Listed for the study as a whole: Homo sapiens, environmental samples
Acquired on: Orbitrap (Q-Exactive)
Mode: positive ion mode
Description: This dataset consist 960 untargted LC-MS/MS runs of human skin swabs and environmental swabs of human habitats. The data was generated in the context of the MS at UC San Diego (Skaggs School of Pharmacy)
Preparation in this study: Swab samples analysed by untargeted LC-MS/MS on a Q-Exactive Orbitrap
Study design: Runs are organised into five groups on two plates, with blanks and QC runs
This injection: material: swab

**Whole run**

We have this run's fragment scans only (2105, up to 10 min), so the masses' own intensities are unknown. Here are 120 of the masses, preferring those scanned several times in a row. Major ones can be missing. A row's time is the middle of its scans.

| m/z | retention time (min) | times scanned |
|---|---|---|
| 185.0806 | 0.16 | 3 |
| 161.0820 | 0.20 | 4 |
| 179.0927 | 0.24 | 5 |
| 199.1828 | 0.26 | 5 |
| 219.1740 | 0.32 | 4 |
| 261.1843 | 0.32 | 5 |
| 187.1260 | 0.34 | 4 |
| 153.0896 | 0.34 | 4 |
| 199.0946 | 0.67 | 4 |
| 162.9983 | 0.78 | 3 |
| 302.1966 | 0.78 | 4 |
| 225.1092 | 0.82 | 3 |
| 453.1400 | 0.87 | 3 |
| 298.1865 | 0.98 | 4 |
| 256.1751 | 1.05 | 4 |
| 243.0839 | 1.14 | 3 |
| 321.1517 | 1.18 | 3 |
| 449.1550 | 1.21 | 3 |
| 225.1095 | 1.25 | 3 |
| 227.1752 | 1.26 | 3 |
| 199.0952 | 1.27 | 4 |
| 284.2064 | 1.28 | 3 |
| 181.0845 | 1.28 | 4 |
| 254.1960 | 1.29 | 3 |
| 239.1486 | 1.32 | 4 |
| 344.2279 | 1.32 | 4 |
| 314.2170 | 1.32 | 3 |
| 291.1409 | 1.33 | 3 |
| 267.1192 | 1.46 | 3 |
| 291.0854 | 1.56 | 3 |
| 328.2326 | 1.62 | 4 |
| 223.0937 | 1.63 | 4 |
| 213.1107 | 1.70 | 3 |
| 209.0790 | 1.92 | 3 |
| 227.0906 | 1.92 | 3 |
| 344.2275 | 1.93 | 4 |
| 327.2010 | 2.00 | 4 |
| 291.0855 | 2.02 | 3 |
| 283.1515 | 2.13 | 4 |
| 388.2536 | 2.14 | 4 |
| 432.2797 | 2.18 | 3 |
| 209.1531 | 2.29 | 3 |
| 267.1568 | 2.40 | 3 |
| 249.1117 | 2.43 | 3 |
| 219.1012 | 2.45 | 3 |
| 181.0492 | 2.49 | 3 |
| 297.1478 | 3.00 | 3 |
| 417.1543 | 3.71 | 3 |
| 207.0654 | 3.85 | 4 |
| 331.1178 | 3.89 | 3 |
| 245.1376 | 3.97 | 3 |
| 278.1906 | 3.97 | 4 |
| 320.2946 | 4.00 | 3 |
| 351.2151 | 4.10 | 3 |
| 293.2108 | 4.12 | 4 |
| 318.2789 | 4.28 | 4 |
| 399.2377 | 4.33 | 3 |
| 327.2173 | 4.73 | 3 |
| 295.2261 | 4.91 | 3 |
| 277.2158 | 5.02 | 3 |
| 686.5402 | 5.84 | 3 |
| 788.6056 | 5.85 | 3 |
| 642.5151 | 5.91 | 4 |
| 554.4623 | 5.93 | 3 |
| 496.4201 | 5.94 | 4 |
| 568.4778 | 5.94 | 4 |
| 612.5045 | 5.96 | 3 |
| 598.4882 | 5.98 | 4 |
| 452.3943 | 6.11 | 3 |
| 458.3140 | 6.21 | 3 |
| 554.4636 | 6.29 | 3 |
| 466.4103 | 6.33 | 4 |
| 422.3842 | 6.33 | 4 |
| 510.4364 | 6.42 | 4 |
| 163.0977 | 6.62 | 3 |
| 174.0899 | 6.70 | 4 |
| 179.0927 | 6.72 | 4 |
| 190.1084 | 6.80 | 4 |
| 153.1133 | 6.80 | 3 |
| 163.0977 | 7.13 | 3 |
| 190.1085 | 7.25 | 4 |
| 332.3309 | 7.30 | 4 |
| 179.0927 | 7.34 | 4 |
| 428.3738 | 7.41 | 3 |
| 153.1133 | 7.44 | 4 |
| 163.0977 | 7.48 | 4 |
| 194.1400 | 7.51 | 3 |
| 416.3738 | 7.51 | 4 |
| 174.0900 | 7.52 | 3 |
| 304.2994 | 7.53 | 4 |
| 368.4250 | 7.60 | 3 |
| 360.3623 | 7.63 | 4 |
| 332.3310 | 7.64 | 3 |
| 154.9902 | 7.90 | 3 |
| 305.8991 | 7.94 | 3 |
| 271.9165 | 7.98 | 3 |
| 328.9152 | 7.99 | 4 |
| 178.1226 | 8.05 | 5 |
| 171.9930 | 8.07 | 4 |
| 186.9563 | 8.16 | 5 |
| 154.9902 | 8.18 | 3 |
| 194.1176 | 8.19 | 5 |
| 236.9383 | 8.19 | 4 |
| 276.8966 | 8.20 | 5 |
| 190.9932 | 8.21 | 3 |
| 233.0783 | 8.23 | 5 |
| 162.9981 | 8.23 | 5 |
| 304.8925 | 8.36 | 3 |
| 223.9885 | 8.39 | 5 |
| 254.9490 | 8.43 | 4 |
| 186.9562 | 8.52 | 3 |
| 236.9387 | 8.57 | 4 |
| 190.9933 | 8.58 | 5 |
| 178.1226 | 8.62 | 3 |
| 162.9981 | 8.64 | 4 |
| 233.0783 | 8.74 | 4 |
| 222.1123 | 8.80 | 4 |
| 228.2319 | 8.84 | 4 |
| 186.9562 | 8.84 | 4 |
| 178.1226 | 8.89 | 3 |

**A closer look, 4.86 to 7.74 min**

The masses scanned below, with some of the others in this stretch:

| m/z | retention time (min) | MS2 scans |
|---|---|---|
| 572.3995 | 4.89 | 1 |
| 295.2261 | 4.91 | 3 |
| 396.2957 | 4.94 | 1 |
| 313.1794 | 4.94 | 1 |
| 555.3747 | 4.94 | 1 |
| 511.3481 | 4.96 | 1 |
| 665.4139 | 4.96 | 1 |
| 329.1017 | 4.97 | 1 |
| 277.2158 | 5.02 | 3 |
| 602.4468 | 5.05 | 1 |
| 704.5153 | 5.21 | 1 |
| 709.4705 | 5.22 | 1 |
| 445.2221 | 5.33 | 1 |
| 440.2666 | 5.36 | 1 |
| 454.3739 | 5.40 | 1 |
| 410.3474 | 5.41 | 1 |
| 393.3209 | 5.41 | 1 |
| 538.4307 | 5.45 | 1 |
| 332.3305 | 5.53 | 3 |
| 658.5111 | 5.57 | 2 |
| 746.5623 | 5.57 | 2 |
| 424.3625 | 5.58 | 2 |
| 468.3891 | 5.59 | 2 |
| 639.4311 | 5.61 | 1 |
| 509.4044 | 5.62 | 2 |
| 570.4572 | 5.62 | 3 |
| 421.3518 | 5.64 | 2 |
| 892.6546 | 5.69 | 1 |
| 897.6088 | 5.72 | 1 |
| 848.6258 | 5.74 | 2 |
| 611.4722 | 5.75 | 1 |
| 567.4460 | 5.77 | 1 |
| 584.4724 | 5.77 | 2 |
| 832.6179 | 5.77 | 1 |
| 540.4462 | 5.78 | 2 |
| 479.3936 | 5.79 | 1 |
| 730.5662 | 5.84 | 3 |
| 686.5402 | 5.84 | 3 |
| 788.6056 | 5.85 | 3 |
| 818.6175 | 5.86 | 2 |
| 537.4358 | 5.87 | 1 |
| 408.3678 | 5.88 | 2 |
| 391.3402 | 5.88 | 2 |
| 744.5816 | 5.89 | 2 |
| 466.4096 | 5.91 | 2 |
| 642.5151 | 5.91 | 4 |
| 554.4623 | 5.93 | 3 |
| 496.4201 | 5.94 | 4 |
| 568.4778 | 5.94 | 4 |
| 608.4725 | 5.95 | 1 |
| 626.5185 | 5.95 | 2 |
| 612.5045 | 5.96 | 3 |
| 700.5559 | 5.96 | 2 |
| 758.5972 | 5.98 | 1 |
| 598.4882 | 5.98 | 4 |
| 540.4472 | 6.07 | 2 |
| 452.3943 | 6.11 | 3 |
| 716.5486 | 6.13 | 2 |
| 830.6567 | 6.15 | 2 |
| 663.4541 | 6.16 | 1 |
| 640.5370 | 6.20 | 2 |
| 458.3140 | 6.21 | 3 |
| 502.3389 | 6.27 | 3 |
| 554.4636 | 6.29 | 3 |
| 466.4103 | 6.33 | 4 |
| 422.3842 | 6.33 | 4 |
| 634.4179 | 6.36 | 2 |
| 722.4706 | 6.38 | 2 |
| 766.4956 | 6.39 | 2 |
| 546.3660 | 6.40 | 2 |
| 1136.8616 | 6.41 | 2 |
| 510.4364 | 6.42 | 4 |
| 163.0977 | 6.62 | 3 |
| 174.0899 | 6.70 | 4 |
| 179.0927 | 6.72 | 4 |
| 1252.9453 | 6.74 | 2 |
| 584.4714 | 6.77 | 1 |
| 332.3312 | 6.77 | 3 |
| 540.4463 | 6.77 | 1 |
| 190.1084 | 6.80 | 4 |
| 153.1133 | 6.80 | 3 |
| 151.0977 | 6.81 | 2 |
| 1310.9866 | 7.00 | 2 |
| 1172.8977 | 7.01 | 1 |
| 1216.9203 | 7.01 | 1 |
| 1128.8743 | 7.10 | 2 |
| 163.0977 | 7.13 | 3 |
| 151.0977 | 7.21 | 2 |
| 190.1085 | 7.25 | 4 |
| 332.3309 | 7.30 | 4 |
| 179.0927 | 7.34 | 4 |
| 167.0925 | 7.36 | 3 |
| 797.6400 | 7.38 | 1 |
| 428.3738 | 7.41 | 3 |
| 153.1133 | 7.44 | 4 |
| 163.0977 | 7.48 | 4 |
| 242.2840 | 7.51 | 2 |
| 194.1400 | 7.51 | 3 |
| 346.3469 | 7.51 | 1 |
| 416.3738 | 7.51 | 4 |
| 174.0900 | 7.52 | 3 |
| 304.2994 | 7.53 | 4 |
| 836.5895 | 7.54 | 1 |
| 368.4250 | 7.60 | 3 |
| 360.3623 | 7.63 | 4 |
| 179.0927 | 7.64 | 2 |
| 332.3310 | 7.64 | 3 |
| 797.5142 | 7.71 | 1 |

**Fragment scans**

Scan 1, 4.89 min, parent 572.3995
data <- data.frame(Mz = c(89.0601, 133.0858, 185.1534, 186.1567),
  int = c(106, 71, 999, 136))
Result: Tentatively CCCCCCCCC(=O)OCCOCCOCCOCCOCCOCCOCCOCCOCCO (C27H54O11, [M+NH4]+).
Annotated peaks: 89.0601 C4H9O2+; 185.1534 C11H21O2+
Chance of each structure for C27H54O11 [M+NH4]+: CCCCCCCCC(=O)OCCOCCOCCOCCOCCOCCOCCOCCOCCO 62%; other 38%

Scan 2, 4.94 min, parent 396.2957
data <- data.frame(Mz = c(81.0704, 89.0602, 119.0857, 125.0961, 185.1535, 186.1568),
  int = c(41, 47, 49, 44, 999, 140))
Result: Tentative composition C19H42NO7+.
Annotated peaks: 81.0704 C6H9+; 89.0602 C4H9O2+; 119.0857 C9H11+; 125.0961 C8H13O+; 185.1535 C11H21O2+

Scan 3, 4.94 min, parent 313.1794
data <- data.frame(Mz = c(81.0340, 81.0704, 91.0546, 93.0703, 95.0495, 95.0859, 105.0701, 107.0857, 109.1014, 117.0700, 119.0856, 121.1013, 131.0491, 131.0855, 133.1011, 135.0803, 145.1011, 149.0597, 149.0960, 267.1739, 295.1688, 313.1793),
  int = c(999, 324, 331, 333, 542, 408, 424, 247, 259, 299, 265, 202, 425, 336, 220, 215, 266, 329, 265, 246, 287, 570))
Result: Level 3: related to the [M+H]+ ion of 1-Naphthalenecarboxylic acid, 5-[2-(3-furanyl)ethyl]decahydro-1,4a-dimethyl-6-methylene-, (1S,4aS,5R)-, C=C1CCC2C(C)(C(=O)O)CCCC2(C)C1CCc1ccoc1, with -H4 (-4.0313 Da). Ion C20H25O3+, neutral C20H24O3. Treat the relationship as a lead only.
Annotated peaks: 81.0340 C5H5O+; 81.0704 C6H9+; 91.0546 C7H7+; 93.0703 C7H9+; 95.0495 C6H7O+; 95.0859 C7H11+; 105.0701 C8H9+; 107.0857 C8H11+; 109.1014 C8H13+; 117.0700 C9H9+; 119.0856 C9H11+; 121.1013 C9H13+; 131.0491 C9H7O+; 131.0855 C10H11+; 135.0803 C9H11O+; 145.1011 C11H13+; 149.0960 C10H13O+; 267.1739 C19H23O+ (loss of CH2O2); 295.1688 C20H23O2+ (loss of H2O); 313.1793 C20H25O3+ precursor

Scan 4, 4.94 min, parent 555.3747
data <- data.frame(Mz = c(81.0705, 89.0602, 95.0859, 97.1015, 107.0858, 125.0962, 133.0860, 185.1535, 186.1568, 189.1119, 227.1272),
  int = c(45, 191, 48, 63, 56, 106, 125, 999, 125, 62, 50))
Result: Appears at about the same time as scan 1, and together they fit one molecule, C27H54O11, as [M+NH4]+ there and [M+H]+ here. So this ion is probably C27H55O11+.
Annotated peaks: 81.0705 C6H9+; 89.0602 C4H9O2+; 95.0859 C7H11+; 97.1015 C7H13+; 107.0858 C8H11+; 125.0962 C8H13O+; 185.1535 C11H21O2+; 189.1119 C9H17O4+; 227.1272 C12H19O4+

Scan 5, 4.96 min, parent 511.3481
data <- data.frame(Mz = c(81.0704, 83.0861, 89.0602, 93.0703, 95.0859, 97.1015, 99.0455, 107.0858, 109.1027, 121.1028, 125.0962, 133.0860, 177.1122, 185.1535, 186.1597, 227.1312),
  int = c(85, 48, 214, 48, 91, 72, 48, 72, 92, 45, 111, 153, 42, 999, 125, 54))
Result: Ion C25H51O10+, likely [M+H]+ of C25H50O10; structure open. Class: Fatty Acyls.
Annotated peaks: 81.0704 C6H9+; 83.0861 C6H11+; 89.0602 C4H9O2+; 93.0703 C7H9+; 95.0859 C7H11+; 97.1015 C7H13+; 107.0858 C8H11+; 125.0962 C8H13O+; 177.1122 C8H17O4+; 185.1535 C11H21O2+
Chance of each structure for C25H50O10 [M+H]+: CCCCCCCCC(=O)OCCOCCOCCOCCOCCOCCOCCOCCO 48%; other 52%

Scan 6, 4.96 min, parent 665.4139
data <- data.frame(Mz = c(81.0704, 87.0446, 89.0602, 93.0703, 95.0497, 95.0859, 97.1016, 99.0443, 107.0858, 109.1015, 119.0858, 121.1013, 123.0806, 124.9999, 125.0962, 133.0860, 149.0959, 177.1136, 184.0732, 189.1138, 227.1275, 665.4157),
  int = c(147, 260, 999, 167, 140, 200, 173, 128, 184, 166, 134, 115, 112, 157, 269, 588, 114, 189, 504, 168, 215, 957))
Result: Low-mass fragments fit 125.0962 C8H13O+, 123.0806 C8H11O+, 121.1013 C9H13+, 119.0858 C9H11+, 109.1015 C8H13+, 107.0858 C8H11+, 99.0443 C5H7O2+, 97.1016 C7H13+, 95.0859 C7H11+, 95.0497 C6H7O+, 93.0703 C7H9+, 89.0602 C4H9O2+, 87.0446 C4H7O2+, 81.0704 C6H9+.

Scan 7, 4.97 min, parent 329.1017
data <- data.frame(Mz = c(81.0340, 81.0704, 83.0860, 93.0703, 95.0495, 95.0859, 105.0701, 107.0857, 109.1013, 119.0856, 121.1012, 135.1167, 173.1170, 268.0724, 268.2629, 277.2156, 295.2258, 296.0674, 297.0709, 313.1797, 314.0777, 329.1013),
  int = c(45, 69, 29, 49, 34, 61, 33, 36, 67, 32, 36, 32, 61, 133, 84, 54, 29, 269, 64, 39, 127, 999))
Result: Ion C18H17O6+, likely [M+H]+ of C18H16O6; structure open.
Annotated peaks: 81.0340 C5H5O+; 81.0704 C6H9+; 83.0860 C6H11+; 93.0703 C7H9+; 95.0495 C6H7O+; 95.0859 C7H11+; 105.0701 C8H9+; 107.0857 C8H11+; 119.0856 C9H11+; 268.0724 C16H12O4+•; 296.0674 C17H12O5+•; 314.0777 C17H14O6+•; 329.1013 C18H17O6+ precursor

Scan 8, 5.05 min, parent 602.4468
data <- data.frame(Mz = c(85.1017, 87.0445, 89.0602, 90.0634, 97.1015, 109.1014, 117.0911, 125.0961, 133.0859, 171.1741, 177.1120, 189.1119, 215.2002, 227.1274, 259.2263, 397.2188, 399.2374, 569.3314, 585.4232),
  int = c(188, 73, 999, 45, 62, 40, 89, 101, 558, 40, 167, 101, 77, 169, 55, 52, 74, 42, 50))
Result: Ion C29H64NO11+, likely [M+NH4]+ of C29H60O11; structure open.
Annotated peaks: 85.1017 C6H13+; 87.0445 C4H7O2+; 89.0602 C4H9O2+; 97.1015 C7H13+; 109.1014 C8H13+; 117.0911 C6H13O2+; 125.0961 C8H13O+; 171.1741 C11H23O+; 177.1120 C8H17O4+; 189.1119 C9H17O4+; 215.2002 C13H27O2+; 227.1274 C12H19O4+; 259.2263 C15H31O3+; 585.4232 C29H61O11+ (loss of NH3)
Chance of each structure for C29H60O11 [M+NH4]+: CCCCCCCCCOCCOCCOCCOCCOCCOCCOCCOCCOCCOCCO 49%; other 51%

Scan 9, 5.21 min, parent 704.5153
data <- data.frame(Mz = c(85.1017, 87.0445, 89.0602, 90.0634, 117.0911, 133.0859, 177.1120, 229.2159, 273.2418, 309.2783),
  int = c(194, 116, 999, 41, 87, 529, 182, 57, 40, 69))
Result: [M+NH4]+ of C34H70O13; a weak lead is CCCCCCCCCCOCCOCCOCCOCCOCCOCCOCCOCCOCCOCCOCCOCCO or something close to it.
Annotated peaks: 85.1017 C6H13+; 87.0445 C4H7O2+; 89.0602 C4H9O2+; 117.0911 C6H13O2+; 177.1120 C8H17O4+; 229.2159 C14H29O2+; 273.2418 C16H33O3+; 309.2783 C20H37O2+

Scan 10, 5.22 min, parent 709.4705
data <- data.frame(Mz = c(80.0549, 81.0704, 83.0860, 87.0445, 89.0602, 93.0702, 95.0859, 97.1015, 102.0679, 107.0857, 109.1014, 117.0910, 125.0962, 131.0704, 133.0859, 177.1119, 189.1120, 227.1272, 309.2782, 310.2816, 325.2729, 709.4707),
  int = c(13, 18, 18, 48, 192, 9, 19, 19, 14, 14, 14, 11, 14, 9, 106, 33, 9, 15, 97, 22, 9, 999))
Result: Appears at about the same time as scan 9, and together they fit one molecule, C34H70O13, as [M+NH4]+ there and [M+Na]+ here. So this ion is probably C34H70NaO13+.
Annotated peaks: 81.0704 C6H9+; 83.0860 C6H11+; 87.0445 C4H7O2+; 89.0602 C4H9O2+; 93.0702 C7H9+; 95.0859 C7H11+; 97.1015 C7H13+; 107.0857 C8H11+; 109.1014 C8H13+; 117.0910 C6H13O2+; 125.0962 C8H13O+; 131.0704 C6H11O3+; 177.1119 C8H17O4+; 189.1120 C9H17O4+; 227.1272 C12H19O4+; 709.4707 C34H70NaO13+ precursor

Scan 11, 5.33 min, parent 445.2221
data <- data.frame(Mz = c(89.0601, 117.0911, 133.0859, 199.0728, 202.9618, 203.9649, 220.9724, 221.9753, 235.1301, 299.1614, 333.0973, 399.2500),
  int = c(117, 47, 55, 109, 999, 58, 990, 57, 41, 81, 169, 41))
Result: Likely Docusate, CCCCC(CC)COC(=O)CC(C(=O)OCC(CC)CCCC)S(=O)(=O)O (C20H38O7S, [M+Na]+). Class: Fatty Acyls.
Annotated peaks: 89.0601 C4H9O2+; 117.0911 C6H13O2+; 202.9618 C4H4NaO6S+; 220.9724 C4H6NaO7S+; 235.1301 C12H20NaO3+; 333.0973 C12H22NaO7S+
Chance of each structure for C20H38O7S [M+Na]+: Docusate, CCCCC(CC)COC(=O)CC(C(=O)OCC(CC)CCCC)S(=O)(=O)O 71%; 1,4-dioctoxy-1,4-dioxobutane-2-sulfonic acid, CCCCCCCCOC(=O)CC(C(=O)OCCCCCCCC)S(=O)(=O)O 6%; other 23%

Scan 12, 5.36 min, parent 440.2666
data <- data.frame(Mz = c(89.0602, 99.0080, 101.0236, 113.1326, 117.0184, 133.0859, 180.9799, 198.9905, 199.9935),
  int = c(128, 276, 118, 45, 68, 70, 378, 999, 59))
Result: Appears at about the same time as scan 11, and the two masses fit one molecule, C20H38O7S, as [M+Na]+ there and [M+NH4]+ here. The ion is then C20H42NO7S+.
Annotated peaks: 89.0602 C4H9O2+; 99.0080 C4H3O3+; 101.0236 C4H5O3+; 113.1326 C8H17+; 117.0184 C4H5O4+; 180.9799 C4H5O6S+; 198.9905 C4H7O7S+
Chance of each structure for C20H38O7S [M+NH4]+: Docusate, CCCCC(CC)COC(=O)CC(C(=O)OCC(CC)CCCC)S(=O)(=O)O 7%; 4-(5,8-diethyldodecan-6-yloxy)-4-oxo-3-sulfobutanoic acid, CCCCC(CC)CC(OC(=O)C(CC(=O)O)S(=O)(=O)O)C(CC)CCCC 3%; CCCCCC(C)(C)OC(=O)CC(C(=O)OC(C)(C)CCCCC)S(=O)(=O)O 3%; other 87%

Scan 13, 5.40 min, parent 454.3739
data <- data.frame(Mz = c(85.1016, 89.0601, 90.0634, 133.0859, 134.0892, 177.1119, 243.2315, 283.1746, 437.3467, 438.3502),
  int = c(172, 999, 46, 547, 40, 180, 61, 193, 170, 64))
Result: Ion C23H52NO7+, likely [M+NH4]+ of C23H48O7; structure open.
Annotated peaks: 85.1016 C6H13+; 89.0601 C4H9O2+; 177.1119 C8H17O4+; 243.2315 C15H31O2+; 283.1746 C12H27O7+; 437.3467 C23H49O7+ (loss of NH3)
Chance of each structure for C23H48O7 [M+NH4]+: CCCCCCCCCCCOCCOCCOCCOCCOCCOCCO 13%; CCCCCCCCCC(C)OCCOCCOCCOCCOCCOCCO (in silico) 11%; CCCCCCC(CCCC)OCCOCCOCCOCCOCCOCCO 3%; CCCCCCCCC(CC)OCCOCCOCCOCCOCCOCCO (in silico) 3%; other 70%

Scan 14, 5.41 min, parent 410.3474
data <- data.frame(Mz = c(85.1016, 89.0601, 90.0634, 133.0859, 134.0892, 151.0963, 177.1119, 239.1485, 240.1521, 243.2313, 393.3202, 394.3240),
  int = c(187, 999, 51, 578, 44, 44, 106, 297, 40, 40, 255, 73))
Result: [M+NH4]+ of C21H44O6; a weak lead is 2-[2-[2-[2-(2-undecoxyethoxy)ethoxy]ethoxy]ethoxy]ethanol, CCCCCCCCCCCOCCOCCOCCOCCOCCO or something close to it. Class: Organooxygen compounds.
Annotated peaks: 85.1016 C6H13+; 151.0963 C6H15O4+; 239.1485 C10H23O6+; 393.3202 C21H45O6+ (loss of NH3)

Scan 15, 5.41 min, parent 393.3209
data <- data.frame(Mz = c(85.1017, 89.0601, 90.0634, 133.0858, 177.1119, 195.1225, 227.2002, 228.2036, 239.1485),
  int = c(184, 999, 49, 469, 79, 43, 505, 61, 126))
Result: Elutes with scan 14, and the two masses fit one molecule, C21H44O6, as [M+NH4]+ there and [M+H]+ here. So this ion is probably C21H45O6+.
Annotated peaks: 85.1017 C6H13+; 195.1225 C8H19O5+; 239.1485 C10H23O6+
Chance of each structure for C21H44O6 [M+H]+: 2-[2-[2-[2-(2-undecoxyethoxy)ethoxy]ethoxy]ethoxy]ethanol, CCCCCCCCCCCOCCOCCOCCOCCOCCO 48%; CCCCCCCC(C)CCOCCOCCOCCOCCOCCO 7%; CCCCCCCCC(C)COCCOCCOCCOCCOCCO 5%; CCC(C)CCCCCCCOCCOCCOCCOCCOCCO 3%; other 37%

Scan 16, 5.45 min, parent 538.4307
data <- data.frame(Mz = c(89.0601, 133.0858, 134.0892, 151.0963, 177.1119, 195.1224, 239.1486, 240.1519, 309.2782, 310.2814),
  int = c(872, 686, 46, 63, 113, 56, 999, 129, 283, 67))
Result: Ion C28H60NO8+, likely [M+NH4]+ of C28H56O8; structure open.
Annotated peaks: 151.0963 C6H15O4+; 195.1224 C8H19O5+; 239.1486 C10H23O6+

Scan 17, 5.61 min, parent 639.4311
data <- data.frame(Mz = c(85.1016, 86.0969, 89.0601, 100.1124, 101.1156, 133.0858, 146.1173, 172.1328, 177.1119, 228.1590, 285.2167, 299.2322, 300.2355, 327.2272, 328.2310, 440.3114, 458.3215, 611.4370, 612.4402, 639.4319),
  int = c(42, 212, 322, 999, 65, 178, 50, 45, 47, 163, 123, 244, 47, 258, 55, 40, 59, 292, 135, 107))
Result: Ion C33H59N4O8+, likely [M+H]+ of C33H58N4O8; structure open.
Annotated peaks: 85.1016 C6H13+; 86.0969 C5H12N+; 100.1124 C6H14N+; 146.1173 C7H16NO2+; 172.1328 C9H18NO2+; 228.1590 C12H22NO3+; 285.2167 C15H29N2O3+; 299.2322 C16H31N2O3+; 327.2272 C17H31N2O4+; 440.3114 C23H42N3O5+; 458.3215 C23H44N3O6+; 611.4370 C32H59N4O7+ (loss of CO); 639.4319 C33H59N4O8+ precursor
Chance of each structure for C33H58N4O8 [M+H]+: Sporidesmolide-I, CC(C)CC1N=C(O)C(C(C)C)N=C(O)C(C(C)C)OC(=O)C(CC(C)C)N(C)C(=O)C(C(C)C)N=C(O)C(C(C)C)OC1=O 22%; CC(C)CC1NC(=O)C(C(C)C)NC(=O)CC(C)COC(=O)C(CC(C)C)N(C)C(=O)C(C(C)C)NC(=O)C(C(C)C)OC1=O 20%; other 58%

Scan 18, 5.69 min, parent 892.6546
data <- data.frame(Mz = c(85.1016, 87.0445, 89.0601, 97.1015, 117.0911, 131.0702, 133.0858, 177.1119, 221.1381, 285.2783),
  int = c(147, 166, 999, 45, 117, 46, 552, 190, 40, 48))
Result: [M+NH4]+ of C44H90O16; a weak lead is CCCCCCCCCCCCCCOCCOCCOCCOCCOCCOCCOCCOCCOCCOCCOCCOCCOCCOCCOCCO or something close to it.
Annotated peaks: 85.1016 C6H13+; 87.0445 C4H7O2+; 89.0601 C4H9O2+; 97.1015 C7H13+; 117.0911 C6H13O2+; 131.0702 C6H11O3+; 177.1119 C8H17O4+; 221.1381 C10H21O5+; 285.2783 C18H37O2+
Chance of each structure for C44H90O16 [M+NH4]+: CCCCCCCCCCCCCCOCCOCCOCCOCCOCCOCCOCCOCCOCCOCCOCCOCCOCCOCCOCCO 33%; other 67%

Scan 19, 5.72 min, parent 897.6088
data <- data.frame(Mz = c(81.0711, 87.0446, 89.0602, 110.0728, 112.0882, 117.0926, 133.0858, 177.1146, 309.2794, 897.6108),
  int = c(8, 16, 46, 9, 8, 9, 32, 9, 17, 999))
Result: Comes out with scan 18, and together they fit one molecule, C44H90O16, as [M+NH4]+ there and [M+Na]+ here. [M+Na]+ of C44H90O16; a weak lead is CCCCCCCCCCCCCCOCCOCCOCCOCCOCCOCCOCCOCCOCCOCCOCCOCCOCCOCCOCCO or something close to it. Another ion of the same compound would help confirm this.
Annotated peaks: 87.0446 C4H7O2+; 89.0602 C4H9O2+; 309.2794 C20H37O2+; 897.6108 C44H90NaO16+ precursor

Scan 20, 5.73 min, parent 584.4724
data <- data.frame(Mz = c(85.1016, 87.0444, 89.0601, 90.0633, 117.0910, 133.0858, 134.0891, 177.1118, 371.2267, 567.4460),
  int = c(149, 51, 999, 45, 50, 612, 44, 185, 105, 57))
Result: [M+NH4]+ of C30H62O9; a weak lead is CCCCCCCCCCCCCCOCCOCCOCCOCCOCCOCCOCCOCCO or something close to it.
Annotated peaks: 85.1016 C6H13+; 87.0444 C4H7O2+; 89.0601 C4H9O2+; 117.0910 C6H13O2+; 177.1118 C8H17O4+; 371.2267 C16H35O9+; 567.4460 C30H63O9+ (loss of NH3)

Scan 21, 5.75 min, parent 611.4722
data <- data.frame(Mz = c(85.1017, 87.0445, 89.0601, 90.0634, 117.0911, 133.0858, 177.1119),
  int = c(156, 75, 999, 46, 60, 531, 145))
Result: Ion C32H67O10+, likely [M+H]+ of C32H66O10; structure open.
Annotated peaks: 85.1017 C6H13+; 87.0445 C4H7O2+; 89.0601 C4H9O2+; 117.0911 C6H13O2+; 177.1119 C8H17O4+
Chance of each structure for C32H66O10 [M+H]+: CCCCCCCCCCCCCCOCCOCCOCCOCCOCCOCCOCCOCCOCCO 28%; other 72%

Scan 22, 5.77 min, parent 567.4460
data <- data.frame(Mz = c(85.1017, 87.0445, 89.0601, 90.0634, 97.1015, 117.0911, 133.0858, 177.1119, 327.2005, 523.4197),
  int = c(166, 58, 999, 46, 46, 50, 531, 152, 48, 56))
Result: Appears at about the same time as scan 20, and together they fit one molecule, C30H62O9, as [M+NH4]+ there and [M+H]+ here. So this ion is probably C30H63O9+.
Annotated peaks: 85.1017 C6H13+; 87.0445 C4H7O2+; 89.0601 C4H9O2+; 97.1015 C7H13+; 117.0911 C6H13O2+; 177.1119 C8H17O4+; 327.2005 C14H31O8+; 523.4197 C28H59O8+ (loss of C2H4O)
Chance of each structure for C30H62O9 [M+H]+: CCCCCCCCCCCCCCOCCOCCOCCOCCOCCOCCOCCOCCO 49%; other 51%

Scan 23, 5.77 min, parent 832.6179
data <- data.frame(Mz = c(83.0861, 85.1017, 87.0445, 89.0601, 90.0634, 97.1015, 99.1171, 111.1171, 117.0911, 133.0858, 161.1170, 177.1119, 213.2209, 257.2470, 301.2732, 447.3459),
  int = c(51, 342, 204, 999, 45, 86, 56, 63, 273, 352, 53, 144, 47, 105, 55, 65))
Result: Low-mass fragments fit 117.0911 C6H13O2+, 111.1171 C8H15+, 99.1171 C7H15+, 97.1015 C7H13+, 89.0601 C4H9O2+, 87.0445 C4H7O2+, 85.1017 C6H13+, 83.0861 C6H11+.

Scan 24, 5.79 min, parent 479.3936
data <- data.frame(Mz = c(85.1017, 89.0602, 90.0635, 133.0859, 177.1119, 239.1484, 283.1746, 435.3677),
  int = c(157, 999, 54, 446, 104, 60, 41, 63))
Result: Ion C26H55O7+, likely [M+H]+ of C26H54O7; structure open. Class: Organooxygen compounds.
Annotated peaks: 85.1017 C6H13+; 239.1484 C10H23O6+; 283.1746 C12H27O7+; 435.3677 C24H51O6+ (loss of C2H4O)
Chance of each structure for C26H54O7 [M+H]+: 3,6,9,12,15,18-Hexaoxadotriacontan-1-ol, CCCCCCCCCCCCCCOCCOCCOCCOCCOCCOCCO 29%; CCCCCCCCCCCCC(C)OCCOCCOCCOCCOCCOCCO (in silico) 5%; other 66%

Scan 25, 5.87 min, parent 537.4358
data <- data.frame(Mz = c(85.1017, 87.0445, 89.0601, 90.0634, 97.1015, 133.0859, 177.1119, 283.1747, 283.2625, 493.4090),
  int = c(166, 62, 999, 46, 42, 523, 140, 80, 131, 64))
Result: Ion C29H61O8+, likely [M+H]+ of C29H60O8; structure open. Class: Organooxygen compounds.
Annotated peaks: 85.1017 C6H13+; 87.0445 C4H7O2+; 97.1015 C7H13+; 283.1747 C12H27O7+; 283.2625 C18H35O2+; 493.4090 C27H57O7+ (loss of C2H4O)
Chance of each structure for C29H60O8 [M+H]+: CCCCCCCCCCCCCCCOCCOCCOCCOCCOCCOCCOCCO 37%; CC(C)CCCC(C)CCCC(C)CCOCCOCCOCCOCCOCCOCCOCCO 3%; other 60%

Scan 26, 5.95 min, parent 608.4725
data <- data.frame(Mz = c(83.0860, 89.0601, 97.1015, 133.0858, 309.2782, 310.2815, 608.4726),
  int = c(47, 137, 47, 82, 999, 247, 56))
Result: Ion C32H66NO9+, likely [M+NH4]+ of C32H62O9; structure open.
Annotated peaks: 83.0860 C6H11+; 97.1015 C7H13+; 309.2782 C20H37O2+; 608.4726 C32H66NO9+ precursor
Chance of each structure for C32H62O9 [M+NH4]+: CCCCCCCCC=CCCCCCCCC(=O)OCCOCCOCCOCCOCCOCCOCCO (in silico) 17%; other 83%

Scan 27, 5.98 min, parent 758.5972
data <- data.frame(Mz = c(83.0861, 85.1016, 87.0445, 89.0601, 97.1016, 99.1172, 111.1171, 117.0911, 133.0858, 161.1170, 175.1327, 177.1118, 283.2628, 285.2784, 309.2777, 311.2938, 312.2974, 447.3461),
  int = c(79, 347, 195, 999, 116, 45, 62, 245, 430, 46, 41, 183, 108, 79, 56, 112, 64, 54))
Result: Ion C39H84NO12+, likely [M+NH4]+ of C39H80O12; structure open.
Annotated peaks: 83.0861 C6H11+; 85.1016 C6H13+; 87.0445 C4H7O2+; 89.0601 C4H9O2+; 97.1016 C7H13+; 99.1172 C7H15+; 111.1171 C8H15+; 117.0911 C6H13O2+; 161.1170 C8H17O3+; 175.1327 C9H19O3+; 177.1118 C8H17O4+; 283.2628 C18H35O2+; 285.2784 C18H37O2+; 309.2777 C20H37O2+; 311.2938 C20H39O2+
Chance of each structure for C39H80O12 [M+NH4]+: CCCCCCCCCCCCOCC(C)OCC(C)OCC(C)OCC(C)OCC(C)OCCOCCOCCOCCOCCOCCO 8%; CCCCCCCCCCCCCCCCCOCCOCCOCCOCCOCCOCCOCCOCCOCCOCCOCCO 4%; other 88%

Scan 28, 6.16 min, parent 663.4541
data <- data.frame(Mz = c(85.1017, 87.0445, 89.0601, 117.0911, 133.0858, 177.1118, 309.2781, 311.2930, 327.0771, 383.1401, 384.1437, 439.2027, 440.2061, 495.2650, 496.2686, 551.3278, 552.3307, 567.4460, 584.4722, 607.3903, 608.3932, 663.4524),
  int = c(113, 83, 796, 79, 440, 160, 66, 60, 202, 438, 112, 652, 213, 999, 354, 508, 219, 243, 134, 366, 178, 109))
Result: Ion C42H64O4P+, likely [M+H]+ of C42H63O4P; structure open.
Annotated peaks: 85.1017 C6H13+; 327.0771 C18H16O4P+; 383.1401 C22H24O4P+; 439.2027 C26H32O4P+; 495.2650 C30H40O4P+; 551.3278 C34H48O4P+; 607.3903 C38H56O4P+ (loss of C4H8); 663.4524 C42H64O4P+ precursor
Chance of each structure for C42H63O4P [M+H]+: Tris(2,4-di-tert-butylphenyl)phosphate, CC(C)(C)c1ccc(OP(=O)(Oc2ccc(C(C)(C)C)cc2C(C)(C)C)Oc2ccc(C(C)(C)C)cc2C(C)(C)C)c(C(C)(C)C)c1 23%; tris(3,5-ditert-butylphenyl) phosphate, CC(C)(C)c1cc(OP(=O)(Oc2cc(C(C)(C)C)cc(C(C)(C)C)c2)Oc2cc(C(C)(C)C)cc(C(C)(C)C)c2)cc(C(C)(C)C)c1 5%; tris(2,5-ditert-butylphenyl) phosphate, CC(C)(C)c1ccc(C(C)(C)C)c(OP(=O)(Oc2cc(C(C)(C)C)ccc2C(C)(C)C)Oc2cc(C(C)(C)C)ccc2C(C)(C)C)c1 5%; tris(3,4-ditert-butylphenyl) phosphate, CC(C)(C)c1ccc(OP(=O)(Oc2ccc(C(C)(C)C)c(C(C)(C)C)c2)Oc2ccc(C(C)(C)C)c(C(C)(C)C)c2)cc1C(C)(C)C 4%; other 63%

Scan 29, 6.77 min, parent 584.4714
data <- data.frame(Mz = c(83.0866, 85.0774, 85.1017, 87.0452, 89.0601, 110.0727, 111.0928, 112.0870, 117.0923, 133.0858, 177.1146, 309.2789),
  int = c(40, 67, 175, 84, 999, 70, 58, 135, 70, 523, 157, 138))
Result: [M+NH4]+ of C30H62O9; a weak lead is CCCCCCCCCCCCCCOCCOCCOCCOCCOCCOCCOCCOCCO or something close to it.
Annotated peaks: 85.1017 C6H13+; 89.0601 C4H9O2+; 177.1146 C11H15NO+•; 309.2789 C20H37O2+

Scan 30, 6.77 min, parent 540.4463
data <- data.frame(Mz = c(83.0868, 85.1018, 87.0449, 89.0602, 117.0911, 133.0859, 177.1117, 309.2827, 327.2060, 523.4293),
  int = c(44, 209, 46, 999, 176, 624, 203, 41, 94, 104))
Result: [M+NH4]+ of C28H58O8; a weak lead is CCCCCCCCCCCCCCOCCOCCOCCOCCOCCOCCOCCO or something close to it. Class: Organooxygen compounds.
Annotated peaks: 85.1018 C6H13+; 87.0449 C4H7O2+; 117.0911 C6H13O2+

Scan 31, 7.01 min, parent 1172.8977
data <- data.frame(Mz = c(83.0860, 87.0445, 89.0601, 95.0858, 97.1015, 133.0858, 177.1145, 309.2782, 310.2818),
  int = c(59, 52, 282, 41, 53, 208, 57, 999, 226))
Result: Low-mass fragments fit 97.1015 C7H13+, 89.0601 C4H9O2+, 87.0445 C4H7O2+, 83.0860 C6H11+.

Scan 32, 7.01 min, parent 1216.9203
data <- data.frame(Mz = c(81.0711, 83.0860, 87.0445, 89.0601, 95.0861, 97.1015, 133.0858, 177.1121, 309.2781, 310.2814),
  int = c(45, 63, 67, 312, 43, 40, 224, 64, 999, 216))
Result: Low-mass fragments fit 89.0601 C4H9O2+, 87.0445 C4H7O2+, 83.0860 C6H11+.

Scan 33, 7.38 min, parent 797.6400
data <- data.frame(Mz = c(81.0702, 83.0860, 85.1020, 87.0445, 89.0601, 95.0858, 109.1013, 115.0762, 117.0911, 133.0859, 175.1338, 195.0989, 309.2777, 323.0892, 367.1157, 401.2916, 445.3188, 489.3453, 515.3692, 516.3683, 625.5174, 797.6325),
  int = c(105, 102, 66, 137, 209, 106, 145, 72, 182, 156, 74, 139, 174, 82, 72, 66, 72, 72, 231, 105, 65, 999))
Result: Low-mass fragments fit 117.0911 C6H13O2+, 115.0762 C6H11O2+, 109.1013 C8H13+, 95.0858 C7H11+, 89.0601 C4H9O2+, 87.0445 C4H7O2+, 85.1020 C6H13+, 83.0860 C6H11+, 81.0702 C6H9+.

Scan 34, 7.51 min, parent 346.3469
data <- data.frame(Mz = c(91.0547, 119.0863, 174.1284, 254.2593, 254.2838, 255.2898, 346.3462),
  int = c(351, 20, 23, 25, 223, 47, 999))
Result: Ion formula C24H44N+; adduct and structure open.
Annotated peaks: 91.0547 C7H7+; 119.0863 C9H11+; 254.2838 C17H36N+ (loss of C7H8); 346.3462 C24H44N+ precursor
Chance of each structure: benzyl-dimethyl-pentadecylazanium, CCCCCCCCCCCCCCC[N+](C)(C)Cc1ccccc1 as [M]+ 39%; N-benzylheptadecan-1-amine, CCCCCCCCCCCCCCCCCNCc1ccccc1 as [M+H]+ 10%; N-benzyl-N-methylhexadecan-1-amine, CCCCCCCCCCCCCCCCN(C)Cc1ccccc1 as [M+H]+ 3%; other 48%

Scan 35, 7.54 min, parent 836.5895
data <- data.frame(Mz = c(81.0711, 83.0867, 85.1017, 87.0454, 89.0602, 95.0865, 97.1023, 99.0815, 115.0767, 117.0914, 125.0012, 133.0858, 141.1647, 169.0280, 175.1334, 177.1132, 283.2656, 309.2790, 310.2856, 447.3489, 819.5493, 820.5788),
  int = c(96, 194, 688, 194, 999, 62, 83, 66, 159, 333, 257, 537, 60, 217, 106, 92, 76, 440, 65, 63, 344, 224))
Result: Low-mass fragments fit 141.1647 C10H21+, 117.0914 C6H13O2+, 89.0602 C4H9O2+, 85.1017 C6H13+.

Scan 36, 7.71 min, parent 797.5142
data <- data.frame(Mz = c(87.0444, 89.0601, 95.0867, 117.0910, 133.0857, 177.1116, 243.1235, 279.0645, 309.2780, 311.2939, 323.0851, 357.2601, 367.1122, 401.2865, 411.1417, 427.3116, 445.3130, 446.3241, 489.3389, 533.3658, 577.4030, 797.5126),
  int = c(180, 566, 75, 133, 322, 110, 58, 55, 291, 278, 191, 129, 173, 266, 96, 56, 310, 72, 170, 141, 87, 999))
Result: Low-mass fragments fit 89.0601 C4H9O2+, 87.0444 C4H7O2+.

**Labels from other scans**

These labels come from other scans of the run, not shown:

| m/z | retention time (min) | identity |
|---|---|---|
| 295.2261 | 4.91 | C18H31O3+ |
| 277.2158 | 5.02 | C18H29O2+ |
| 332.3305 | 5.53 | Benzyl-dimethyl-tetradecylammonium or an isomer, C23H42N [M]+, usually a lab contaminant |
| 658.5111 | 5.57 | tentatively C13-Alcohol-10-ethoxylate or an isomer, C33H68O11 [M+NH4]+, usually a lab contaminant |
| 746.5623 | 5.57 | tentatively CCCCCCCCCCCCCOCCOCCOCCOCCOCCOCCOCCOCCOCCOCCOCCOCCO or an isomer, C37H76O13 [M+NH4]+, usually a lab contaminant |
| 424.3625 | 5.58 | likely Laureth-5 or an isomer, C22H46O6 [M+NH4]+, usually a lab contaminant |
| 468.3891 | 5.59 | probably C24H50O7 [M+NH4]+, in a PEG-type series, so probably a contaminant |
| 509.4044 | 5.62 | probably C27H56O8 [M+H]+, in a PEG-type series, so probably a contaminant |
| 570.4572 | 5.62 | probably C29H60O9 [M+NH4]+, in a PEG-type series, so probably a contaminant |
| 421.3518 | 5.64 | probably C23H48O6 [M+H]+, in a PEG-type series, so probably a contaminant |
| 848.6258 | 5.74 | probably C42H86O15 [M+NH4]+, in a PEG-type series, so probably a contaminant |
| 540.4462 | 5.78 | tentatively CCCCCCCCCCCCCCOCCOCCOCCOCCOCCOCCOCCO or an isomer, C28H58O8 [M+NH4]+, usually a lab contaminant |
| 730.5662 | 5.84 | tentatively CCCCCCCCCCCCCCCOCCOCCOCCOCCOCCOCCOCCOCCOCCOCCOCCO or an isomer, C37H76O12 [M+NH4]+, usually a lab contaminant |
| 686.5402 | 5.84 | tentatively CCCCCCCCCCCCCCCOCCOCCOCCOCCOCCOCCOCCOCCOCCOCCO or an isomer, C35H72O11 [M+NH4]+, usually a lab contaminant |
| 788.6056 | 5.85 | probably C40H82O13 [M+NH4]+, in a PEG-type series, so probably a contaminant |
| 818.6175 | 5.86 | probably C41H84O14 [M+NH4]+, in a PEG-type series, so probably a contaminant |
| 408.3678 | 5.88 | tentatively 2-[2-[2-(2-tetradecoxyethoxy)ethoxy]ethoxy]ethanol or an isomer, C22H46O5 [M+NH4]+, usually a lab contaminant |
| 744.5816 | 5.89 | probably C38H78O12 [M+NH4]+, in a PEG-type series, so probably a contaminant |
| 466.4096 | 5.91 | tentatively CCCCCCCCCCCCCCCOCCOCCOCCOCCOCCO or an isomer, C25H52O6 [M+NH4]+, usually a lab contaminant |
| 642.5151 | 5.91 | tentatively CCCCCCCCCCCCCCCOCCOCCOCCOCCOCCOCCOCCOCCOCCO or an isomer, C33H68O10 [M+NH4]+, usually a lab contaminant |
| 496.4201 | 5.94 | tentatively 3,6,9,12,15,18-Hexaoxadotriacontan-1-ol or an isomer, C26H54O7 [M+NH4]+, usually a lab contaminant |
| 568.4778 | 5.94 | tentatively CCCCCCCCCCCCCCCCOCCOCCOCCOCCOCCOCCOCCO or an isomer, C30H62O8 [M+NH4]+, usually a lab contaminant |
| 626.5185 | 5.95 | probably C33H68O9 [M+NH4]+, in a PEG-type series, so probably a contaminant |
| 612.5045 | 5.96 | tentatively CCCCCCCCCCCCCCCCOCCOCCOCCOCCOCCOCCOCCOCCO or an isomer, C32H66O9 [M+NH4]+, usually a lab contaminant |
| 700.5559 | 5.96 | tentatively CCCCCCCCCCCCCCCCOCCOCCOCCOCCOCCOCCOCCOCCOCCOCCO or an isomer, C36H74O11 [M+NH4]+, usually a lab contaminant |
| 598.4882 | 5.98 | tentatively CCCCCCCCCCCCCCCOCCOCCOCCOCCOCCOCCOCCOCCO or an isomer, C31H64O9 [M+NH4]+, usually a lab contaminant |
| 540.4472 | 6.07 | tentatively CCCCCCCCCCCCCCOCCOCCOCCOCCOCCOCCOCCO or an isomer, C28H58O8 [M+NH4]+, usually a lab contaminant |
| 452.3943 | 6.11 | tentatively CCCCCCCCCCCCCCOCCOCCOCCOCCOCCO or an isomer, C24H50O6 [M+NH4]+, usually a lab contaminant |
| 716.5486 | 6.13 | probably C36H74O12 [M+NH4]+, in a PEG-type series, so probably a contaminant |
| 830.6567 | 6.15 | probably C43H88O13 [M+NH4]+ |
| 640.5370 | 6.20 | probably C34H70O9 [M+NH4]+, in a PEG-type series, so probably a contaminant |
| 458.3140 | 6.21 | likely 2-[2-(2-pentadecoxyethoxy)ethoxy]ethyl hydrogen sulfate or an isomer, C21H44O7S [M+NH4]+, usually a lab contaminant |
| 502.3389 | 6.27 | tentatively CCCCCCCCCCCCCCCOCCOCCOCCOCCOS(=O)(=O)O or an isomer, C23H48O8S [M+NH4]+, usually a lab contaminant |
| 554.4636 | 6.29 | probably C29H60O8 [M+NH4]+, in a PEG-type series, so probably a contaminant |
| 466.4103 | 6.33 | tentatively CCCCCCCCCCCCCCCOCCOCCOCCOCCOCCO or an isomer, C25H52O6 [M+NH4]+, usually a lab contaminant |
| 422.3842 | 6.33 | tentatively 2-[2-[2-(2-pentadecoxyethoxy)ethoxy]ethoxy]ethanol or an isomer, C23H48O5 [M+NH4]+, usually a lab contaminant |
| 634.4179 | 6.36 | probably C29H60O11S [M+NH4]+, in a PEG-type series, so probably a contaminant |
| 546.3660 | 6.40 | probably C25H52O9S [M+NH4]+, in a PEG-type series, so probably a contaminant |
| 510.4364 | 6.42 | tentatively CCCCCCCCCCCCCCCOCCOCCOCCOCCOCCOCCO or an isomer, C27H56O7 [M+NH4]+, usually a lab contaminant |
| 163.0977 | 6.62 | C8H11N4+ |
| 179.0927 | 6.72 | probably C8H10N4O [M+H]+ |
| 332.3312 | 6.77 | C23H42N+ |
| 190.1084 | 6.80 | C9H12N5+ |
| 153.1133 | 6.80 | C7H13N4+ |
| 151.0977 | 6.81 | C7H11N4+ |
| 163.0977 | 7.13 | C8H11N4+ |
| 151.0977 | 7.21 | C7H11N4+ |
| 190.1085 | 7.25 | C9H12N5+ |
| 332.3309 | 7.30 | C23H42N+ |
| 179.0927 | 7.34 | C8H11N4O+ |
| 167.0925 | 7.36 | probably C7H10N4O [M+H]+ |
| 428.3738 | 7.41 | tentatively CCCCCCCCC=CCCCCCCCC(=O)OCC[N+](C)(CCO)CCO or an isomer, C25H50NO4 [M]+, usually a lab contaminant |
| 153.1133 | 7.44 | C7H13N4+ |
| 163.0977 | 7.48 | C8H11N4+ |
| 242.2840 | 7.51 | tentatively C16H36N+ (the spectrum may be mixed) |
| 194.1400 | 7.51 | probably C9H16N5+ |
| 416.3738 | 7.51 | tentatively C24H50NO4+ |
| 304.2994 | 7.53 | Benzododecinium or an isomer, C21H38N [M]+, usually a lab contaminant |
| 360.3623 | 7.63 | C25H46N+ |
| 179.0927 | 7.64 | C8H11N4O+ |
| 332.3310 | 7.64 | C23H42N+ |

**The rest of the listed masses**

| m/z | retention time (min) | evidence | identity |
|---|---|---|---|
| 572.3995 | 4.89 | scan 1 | tentatively CCCCCCCCC(=O)OCCOCCOCCOCCOCCOCCOCCOCCOCCO, C27H54O11 [M+NH4]+, usually a lab contaminant |
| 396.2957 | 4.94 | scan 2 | tentatively C19H42NO7+ |
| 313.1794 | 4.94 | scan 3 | probably C20H24O3 [M+H]+ |
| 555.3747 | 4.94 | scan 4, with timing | probably [M+H]+ of the molecule that gives 572.3995 (tentatively CCCCCCCCC(=O)OCCOCCOCCOCCOCCOCCOCCOCCOCCO), usually a lab contaminant |
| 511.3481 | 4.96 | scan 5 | probably C25H50O10 [M+H]+ |
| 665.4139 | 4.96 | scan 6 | unlabelled |
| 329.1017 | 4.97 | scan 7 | probably C18H16O6 [M+H]+ |
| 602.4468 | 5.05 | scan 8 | probably C29H60O11 [M+NH4]+, in a PEG-type series, so probably a contaminant |
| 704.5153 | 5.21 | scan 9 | tentatively CCCCCCCCCCOCCOCCOCCOCCOCCOCCOCCOCCOCCOCCOCCOCCO or an isomer, C34H70O13 [M+NH4]+, usually a lab contaminant |
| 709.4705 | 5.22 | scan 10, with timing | probably [M+Na]+ of the molecule that gives 704.5153 (C34H70O13), usually a lab contaminant |
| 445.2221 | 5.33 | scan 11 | likely Docusate, C20H38O7S [M+Na]+, usually a lab contaminant |
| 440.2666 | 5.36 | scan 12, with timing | probably [M+NH4]+ of the molecule that gives 445.2221 (likely Docusate), usually a lab contaminant |
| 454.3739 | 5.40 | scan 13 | probably C23H48O7 [M+NH4]+, in a PEG-type series, so probably a contaminant |
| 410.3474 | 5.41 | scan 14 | tentatively 2-[2-[2-[2-(2-undecoxyethoxy)ethoxy]ethoxy]ethoxy]ethanol or an isomer, C21H44O6 [M+NH4]+, usually a lab contaminant |
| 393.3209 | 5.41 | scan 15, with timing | probably [M+H]+ of the molecule that gives 410.3474 (C21H44O6), usually a lab contaminant |
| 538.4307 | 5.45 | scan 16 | probably C28H56O8 [M+NH4]+, in a PEG-type series, so probably a contaminant |
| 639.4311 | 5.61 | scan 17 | probably C33H58N4O8 [M+H]+ |
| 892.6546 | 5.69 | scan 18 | tentatively CCCCCCCCCCCCCCOCCOCCOCCOCCOCCOCCOCCOCCOCCOCCOCCOCCOCCOCCOCCO or an isomer, C44H90O16 [M+NH4]+, usually a lab contaminant |
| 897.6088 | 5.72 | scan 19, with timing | probably [M+Na]+ of the molecule that gives 892.6546 (C44H90O16), usually a lab contaminant |
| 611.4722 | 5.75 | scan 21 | probably C32H66O10 [M+H]+, in a PEG-type series, so probably a contaminant |
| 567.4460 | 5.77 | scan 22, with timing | probably [M+H]+ of the molecule that gives 584.4724 (tentatively CCCCCCCCCCCCCCOCCOCCOCCOCCOCCOCCOCCOCCO or an isomer), usually a lab contaminant |
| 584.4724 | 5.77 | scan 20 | tentatively CCCCCCCCCCCCCCOCCOCCOCCOCCOCCOCCOCCOCCO or an isomer, C30H62O9 [M+NH4]+, usually a lab contaminant |
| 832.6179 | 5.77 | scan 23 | unlabelled |
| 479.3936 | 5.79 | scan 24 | probably C26H54O7 [M+H]+, in a PEG-type series, so probably a contaminant |
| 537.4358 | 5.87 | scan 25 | probably C29H60O8 [M+H]+, in a PEG-type series, so probably a contaminant |
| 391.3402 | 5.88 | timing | probably [M+H]+ of the molecule that gives 408.3678 (C22H46O5), usually a lab contaminant |
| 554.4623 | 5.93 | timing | probably [M+NH4]+ of the molecule that gives 537.4358 (C29H60O8), in a PEG-type series, so probably a contaminant |
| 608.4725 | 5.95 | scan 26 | probably C32H62O9 [M+NH4]+ |
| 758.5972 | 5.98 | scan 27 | probably C39H80O12 [M+NH4]+, in a PEG-type series, so probably a contaminant |
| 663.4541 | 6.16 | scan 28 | probably C42H63O4P [M+H]+ |
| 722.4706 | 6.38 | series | probably a PEG-type polymer or detergent, one of a series 44.026 Da apart in neutral mass |
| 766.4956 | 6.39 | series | probably a PEG-type polymer or detergent, one of a series 44.026 Da apart in neutral mass |
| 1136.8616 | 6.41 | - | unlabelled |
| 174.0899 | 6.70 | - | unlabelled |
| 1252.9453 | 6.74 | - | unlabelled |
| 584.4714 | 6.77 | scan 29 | tentatively CCCCCCCCCCCCCCOCCOCCOCCOCCOCCOCCOCCOCCO or an isomer, C30H62O9 [M+NH4]+, usually a lab contaminant |
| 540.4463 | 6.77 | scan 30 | tentatively CCCCCCCCCCCCCCOCCOCCOCCOCCOCCOCCOCCO or an isomer, C28H58O8 [M+NH4]+, usually a lab contaminant |
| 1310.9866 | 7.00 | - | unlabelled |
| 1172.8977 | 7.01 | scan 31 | unlabelled |
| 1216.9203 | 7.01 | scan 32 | unlabelled |
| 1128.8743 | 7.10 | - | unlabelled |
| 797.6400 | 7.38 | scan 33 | unlabelled |
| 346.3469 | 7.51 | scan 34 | C24H44N+ |
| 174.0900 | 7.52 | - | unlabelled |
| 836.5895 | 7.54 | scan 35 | unlabelled |
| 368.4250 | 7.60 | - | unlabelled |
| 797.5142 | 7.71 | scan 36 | unlabelled |

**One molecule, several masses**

- At 4.89 min, 2 masses probably come from one molecule, tentatively CCCCCCCCC(=O)OCCOCCOCCOCCOCCOCCOCCOCCOCCO (C27H54O11), usually a lab contaminant: 572.3995 [M+NH4]+ and 555.3747 [M+H]+.
- At 5.21 min, 2 masses probably come from one molecule, tentatively CCCCCCCCCCOCCOCCOCCOCCOCCOCCOCCOCCOCCOCCOCCOCCO or an isomer (C34H70O13), usually a lab contaminant: 704.5153 [M+NH4]+ and 709.4705 [M+Na]+.
- At 5.33 min, 2 masses probably come from one molecule, likely Docusate (C20H38O7S), usually a lab contaminant: 445.2221 [M+Na]+ and 440.2666 [M+NH4]+.
- At 5.41 min, 2 masses probably come from one molecule, tentatively 2-[2-[2-[2-(2-undecoxyethoxy)ethoxy]ethoxy]ethoxy]ethanol or an isomer (C21H44O6), usually a lab contaminant: 410.3474 [M+NH4]+ and 393.3209 [M+H]+.
- At 5.69 min, 2 masses probably come from one molecule, tentatively CCCCCCCCCCCCCCOCCOCCOCCOCCOCCOCCOCCOCCOCCOCCOCCOCCOCCOCCOCCO or an isomer (C44H90O16), usually a lab contaminant: 892.6546 [M+NH4]+ and 897.6088 [M+Na]+.
- At 5.77 min, 2 masses probably come from one molecule, tentatively CCCCCCCCCCCCCCOCCOCCOCCOCCOCCOCCOCCOCCO or an isomer (C30H62O9), usually a lab contaminant: 584.4724 [M+NH4]+ and 567.4460 [M+H]+.
- At 5.87 min, 2 masses probably come from one molecule, C29H60O8, in a PEG-type series, so probably a contaminant: 537.4358 [M+H]+ and 554.4623 [M+NH4]+.
- At 5.88 min, 2 masses probably come from one molecule, tentatively 2-[2-[2-(2-tetradecoxyethoxy)ethoxy]ethoxy]ethanol or an isomer (C22H46O5), usually a lab contaminant: 408.3678 [M+NH4]+ and 391.3402 [M+H]+.